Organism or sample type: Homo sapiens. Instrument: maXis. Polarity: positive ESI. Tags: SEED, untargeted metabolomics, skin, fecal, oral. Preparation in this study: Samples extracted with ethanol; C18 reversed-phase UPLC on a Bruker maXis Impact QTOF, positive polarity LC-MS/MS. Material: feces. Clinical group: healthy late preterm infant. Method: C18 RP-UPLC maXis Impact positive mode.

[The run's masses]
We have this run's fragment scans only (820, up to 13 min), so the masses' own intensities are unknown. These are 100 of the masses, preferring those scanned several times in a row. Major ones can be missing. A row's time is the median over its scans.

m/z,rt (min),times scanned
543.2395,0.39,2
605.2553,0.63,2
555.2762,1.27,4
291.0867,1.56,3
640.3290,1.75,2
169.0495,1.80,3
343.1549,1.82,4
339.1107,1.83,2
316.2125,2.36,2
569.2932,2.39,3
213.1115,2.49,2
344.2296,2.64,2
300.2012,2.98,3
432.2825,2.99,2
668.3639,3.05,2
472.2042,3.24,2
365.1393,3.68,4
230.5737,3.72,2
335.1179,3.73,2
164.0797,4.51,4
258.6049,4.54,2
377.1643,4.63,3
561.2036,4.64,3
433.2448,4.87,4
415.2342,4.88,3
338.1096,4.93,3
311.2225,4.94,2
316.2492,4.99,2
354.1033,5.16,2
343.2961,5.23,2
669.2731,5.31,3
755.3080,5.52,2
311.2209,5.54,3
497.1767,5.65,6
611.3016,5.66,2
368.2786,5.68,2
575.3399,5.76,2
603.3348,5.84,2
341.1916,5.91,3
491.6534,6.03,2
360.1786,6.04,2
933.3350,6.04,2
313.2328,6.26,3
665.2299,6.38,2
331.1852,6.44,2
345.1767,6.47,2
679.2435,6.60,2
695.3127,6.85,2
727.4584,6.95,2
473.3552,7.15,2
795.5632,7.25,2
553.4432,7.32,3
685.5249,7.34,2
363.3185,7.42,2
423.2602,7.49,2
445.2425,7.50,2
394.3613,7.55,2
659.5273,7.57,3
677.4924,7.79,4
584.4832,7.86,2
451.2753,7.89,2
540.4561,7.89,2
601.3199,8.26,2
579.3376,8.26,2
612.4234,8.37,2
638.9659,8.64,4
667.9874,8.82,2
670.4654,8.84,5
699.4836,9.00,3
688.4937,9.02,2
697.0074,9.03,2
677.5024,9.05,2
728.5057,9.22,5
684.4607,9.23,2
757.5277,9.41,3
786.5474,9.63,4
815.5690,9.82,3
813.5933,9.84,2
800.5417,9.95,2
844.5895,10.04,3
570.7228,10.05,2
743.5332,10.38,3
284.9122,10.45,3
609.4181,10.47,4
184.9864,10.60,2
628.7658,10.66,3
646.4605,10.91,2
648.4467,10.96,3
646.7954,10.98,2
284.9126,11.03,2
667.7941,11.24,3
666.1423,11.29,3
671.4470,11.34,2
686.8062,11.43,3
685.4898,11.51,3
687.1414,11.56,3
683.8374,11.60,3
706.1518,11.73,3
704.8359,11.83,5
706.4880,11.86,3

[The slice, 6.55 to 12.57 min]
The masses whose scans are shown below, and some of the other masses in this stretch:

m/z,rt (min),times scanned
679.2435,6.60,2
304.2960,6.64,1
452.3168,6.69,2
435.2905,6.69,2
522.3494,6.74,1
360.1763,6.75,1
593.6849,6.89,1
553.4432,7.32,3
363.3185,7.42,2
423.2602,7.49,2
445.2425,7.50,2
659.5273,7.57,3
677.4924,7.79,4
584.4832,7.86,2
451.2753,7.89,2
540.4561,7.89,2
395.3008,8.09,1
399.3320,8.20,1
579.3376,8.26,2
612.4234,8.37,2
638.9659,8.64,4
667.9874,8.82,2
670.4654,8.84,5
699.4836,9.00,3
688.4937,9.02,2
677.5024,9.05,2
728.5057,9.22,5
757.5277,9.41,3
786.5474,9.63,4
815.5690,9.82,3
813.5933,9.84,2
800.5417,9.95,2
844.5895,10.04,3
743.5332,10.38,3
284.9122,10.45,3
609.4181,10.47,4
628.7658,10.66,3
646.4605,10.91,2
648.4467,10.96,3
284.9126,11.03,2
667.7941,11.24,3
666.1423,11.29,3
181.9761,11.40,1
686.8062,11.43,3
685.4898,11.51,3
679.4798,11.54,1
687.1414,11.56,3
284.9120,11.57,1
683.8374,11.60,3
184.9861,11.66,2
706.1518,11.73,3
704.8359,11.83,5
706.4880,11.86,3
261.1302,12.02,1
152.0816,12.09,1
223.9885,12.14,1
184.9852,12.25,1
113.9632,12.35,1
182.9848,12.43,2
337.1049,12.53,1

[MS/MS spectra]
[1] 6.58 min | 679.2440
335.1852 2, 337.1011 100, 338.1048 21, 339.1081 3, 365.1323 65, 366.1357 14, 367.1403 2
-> Tentative composition C38H40NaO10+. Another ion of the same compound would help confirm this. Confidence 0.52.

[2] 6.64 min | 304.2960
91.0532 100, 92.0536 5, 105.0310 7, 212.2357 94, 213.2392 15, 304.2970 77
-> Ranked ion formulas (unconfirmed): C16H38N3O2+, score 0.19.

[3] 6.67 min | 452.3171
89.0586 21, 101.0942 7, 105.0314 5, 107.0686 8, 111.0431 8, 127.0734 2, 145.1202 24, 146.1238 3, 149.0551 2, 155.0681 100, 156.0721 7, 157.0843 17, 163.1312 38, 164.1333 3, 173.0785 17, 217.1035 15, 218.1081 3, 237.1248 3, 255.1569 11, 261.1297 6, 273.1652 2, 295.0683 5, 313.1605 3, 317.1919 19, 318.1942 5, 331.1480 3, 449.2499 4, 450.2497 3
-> The ion is C22H46NO8+. A better scan would help confirm this. Much of the strong signal is not assigned to this ion.

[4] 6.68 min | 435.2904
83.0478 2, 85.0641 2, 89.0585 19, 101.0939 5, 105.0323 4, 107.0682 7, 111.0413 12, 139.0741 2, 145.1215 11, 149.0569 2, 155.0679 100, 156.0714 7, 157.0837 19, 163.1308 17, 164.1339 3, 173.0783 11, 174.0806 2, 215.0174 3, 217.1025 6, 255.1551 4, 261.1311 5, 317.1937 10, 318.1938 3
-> Tentative composition C22H43O8+. Another ion of the same compound would help confirm this. Much of the strong signal is not assigned to this ion.

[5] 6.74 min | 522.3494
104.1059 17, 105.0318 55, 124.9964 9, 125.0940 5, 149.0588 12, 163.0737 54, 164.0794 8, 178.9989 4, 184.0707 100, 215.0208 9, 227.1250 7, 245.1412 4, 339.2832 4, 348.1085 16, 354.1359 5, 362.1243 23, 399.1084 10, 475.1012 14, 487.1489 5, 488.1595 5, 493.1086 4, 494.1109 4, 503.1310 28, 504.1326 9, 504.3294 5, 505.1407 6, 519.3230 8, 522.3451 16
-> Tentative composition C26H53NO7P+. A better scan would help confirm this. Confidence 0.85.
Fragment ions: m/z 104.1059 C5H14NO+; m/z 105.0318 C7H5O+; m/z 125.0940 C8H13O+; m/z 149.0588 C9H9O2+; m/z 163.0737 C10H11O2+; m/z 227.1250 C12H19O4+

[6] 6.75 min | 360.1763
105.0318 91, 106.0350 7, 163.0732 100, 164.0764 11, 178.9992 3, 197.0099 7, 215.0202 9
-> The ion is C20H26NO5+. Much of the strong signal is not assigned to this ion.

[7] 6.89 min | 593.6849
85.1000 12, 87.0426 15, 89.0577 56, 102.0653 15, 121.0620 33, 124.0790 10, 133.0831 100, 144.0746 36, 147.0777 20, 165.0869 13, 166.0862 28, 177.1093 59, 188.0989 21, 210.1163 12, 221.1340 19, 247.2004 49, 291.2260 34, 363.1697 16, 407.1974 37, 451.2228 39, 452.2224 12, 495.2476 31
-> By mass alone: 87.0426 C4H7O2+, 85.1000 C6H13+.

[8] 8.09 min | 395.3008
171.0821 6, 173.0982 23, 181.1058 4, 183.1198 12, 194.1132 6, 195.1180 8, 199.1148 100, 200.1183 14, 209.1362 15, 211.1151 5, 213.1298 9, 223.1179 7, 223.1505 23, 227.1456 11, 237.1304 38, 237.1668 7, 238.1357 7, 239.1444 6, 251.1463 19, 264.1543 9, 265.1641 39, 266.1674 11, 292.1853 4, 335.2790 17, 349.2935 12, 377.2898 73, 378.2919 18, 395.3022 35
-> Mass differences fit H2O to 377.2898, CH2O2 to 349.2935, C2H4O2 to 335.2790.

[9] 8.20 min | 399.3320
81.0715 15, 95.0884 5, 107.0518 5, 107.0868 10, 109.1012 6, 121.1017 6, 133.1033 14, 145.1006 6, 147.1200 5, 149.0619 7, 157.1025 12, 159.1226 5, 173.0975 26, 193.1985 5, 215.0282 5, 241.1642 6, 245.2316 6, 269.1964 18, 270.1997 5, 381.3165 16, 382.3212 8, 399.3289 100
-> By mass alone: 121.1017 C9H13+, 107.0868 C8H11+, 81.0715 C6H9+.

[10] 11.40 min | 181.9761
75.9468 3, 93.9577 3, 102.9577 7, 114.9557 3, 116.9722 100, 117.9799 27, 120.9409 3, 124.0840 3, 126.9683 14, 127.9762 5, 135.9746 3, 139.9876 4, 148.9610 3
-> Reads as inorganic or metal-containing ion. Confidence 0.80.

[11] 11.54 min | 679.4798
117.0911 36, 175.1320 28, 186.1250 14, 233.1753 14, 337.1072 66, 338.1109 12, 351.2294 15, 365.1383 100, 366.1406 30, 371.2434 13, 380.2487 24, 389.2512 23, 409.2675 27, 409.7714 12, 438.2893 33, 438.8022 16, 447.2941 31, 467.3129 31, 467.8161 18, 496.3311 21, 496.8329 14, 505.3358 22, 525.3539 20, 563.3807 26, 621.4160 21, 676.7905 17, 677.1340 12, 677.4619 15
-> No confident match or formula.

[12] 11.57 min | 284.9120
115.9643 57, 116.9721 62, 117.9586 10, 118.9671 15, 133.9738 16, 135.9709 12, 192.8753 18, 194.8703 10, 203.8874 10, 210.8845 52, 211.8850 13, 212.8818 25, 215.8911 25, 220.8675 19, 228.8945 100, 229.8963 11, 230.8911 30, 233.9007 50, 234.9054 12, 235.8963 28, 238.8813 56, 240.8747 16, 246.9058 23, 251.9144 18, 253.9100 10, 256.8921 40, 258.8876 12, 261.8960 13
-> Reads as inorganic or metal-containing ion. Confidence 0.80.

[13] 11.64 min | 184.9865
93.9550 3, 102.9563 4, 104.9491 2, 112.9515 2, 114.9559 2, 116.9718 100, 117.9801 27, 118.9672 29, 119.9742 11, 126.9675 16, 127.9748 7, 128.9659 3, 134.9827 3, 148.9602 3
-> Reads as inorganic or metal-containing ion. Confidence 0.80.

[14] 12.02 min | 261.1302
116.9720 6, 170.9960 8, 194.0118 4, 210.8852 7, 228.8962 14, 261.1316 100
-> Reads as inorganic or metal-containing ion. A better scan would help confirm this. Confidence 0.76.

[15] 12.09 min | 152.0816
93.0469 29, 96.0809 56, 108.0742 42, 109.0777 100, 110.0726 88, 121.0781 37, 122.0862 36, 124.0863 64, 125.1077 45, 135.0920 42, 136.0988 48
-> C7H10N3O+; most likely C7H9N3O as [M+H]+. No structure assigned.

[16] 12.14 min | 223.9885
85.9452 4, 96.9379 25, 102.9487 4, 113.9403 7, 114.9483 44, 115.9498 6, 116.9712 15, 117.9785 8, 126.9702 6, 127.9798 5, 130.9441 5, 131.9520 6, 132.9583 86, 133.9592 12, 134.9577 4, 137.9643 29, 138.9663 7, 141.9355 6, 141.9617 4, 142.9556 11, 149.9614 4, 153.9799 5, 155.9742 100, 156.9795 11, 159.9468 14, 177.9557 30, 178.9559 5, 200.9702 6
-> Reads as inorganic or metal-containing ion. Confidence 0.80.

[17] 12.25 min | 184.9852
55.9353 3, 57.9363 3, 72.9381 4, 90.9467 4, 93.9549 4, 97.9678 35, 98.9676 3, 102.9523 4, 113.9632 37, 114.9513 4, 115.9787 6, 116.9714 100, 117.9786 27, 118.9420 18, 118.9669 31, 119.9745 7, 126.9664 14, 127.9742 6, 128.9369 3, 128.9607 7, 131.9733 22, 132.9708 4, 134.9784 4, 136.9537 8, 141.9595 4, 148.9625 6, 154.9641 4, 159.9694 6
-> Reads as inorganic or metal-containing ion. Confidence 0.80.

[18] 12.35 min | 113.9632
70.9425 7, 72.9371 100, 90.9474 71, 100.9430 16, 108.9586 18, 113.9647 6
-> Reads as inorganic or metal-containing ion. Confidence 0.80.

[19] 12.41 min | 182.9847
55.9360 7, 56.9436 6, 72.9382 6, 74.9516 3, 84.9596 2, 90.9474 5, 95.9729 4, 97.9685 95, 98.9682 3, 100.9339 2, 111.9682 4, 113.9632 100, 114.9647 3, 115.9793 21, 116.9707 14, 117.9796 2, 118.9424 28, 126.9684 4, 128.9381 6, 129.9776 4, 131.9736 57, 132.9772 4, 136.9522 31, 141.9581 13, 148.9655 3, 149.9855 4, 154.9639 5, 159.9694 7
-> Reads as inorganic or metal-containing ion. Confidence 0.80.

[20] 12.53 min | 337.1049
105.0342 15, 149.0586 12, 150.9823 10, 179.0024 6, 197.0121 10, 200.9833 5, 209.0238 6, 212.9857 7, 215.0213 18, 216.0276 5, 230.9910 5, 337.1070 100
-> Tentative composition C18H18NaO5+. A better scan would help confirm this.

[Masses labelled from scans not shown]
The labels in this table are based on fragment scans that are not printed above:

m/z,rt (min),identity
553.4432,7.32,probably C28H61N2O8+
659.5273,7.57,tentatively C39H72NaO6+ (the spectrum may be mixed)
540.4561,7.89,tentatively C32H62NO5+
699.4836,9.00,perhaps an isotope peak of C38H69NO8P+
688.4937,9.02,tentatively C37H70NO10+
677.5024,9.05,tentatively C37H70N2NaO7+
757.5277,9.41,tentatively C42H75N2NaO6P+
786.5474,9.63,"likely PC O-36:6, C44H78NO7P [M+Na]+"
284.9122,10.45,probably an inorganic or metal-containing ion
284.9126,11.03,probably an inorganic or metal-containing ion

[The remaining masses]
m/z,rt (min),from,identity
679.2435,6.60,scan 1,tentatively C38H40NaO10+
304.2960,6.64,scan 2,not assigned
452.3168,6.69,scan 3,probably C22H46NO8+ (the spectrum may be mixed)
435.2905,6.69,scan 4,tentatively C22H43O8+ (the spectrum may be mixed)
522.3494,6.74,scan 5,tentatively C26H53NO7P+
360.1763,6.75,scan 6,probably C20H26NO5+ (the spectrum may be mixed)
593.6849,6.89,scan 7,not assigned
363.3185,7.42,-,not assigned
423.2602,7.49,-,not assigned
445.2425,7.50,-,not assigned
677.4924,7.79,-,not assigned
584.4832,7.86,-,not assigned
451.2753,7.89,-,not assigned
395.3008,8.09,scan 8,not assigned
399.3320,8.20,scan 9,not assigned
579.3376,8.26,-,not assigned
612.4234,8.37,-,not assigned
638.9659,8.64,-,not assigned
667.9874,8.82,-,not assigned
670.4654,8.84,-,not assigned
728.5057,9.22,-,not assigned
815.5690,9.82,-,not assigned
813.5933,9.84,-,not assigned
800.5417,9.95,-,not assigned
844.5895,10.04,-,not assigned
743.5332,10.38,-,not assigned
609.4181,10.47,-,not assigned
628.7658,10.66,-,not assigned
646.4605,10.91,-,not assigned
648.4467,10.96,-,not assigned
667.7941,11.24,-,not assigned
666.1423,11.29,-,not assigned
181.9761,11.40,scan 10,probably an inorganic or metal-containing ion
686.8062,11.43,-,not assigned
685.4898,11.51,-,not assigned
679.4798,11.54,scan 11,not assigned
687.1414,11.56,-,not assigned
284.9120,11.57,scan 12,probably an inorganic or metal-containing ion
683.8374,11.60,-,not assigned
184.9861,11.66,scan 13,probably an inorganic or metal-containing ion
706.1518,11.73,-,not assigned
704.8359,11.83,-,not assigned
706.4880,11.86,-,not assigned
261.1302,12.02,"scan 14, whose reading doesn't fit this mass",not assigned
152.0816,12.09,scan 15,probably C7H9N3O [M+H]+
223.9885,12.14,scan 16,probably an inorganic or metal-containing ion
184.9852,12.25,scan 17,probably an inorganic or metal-containing ion
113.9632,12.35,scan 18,probably an inorganic or metal-containing ion
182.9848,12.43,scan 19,probably an inorganic or metal-containing ion
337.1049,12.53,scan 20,tentatively C18H18NaO5+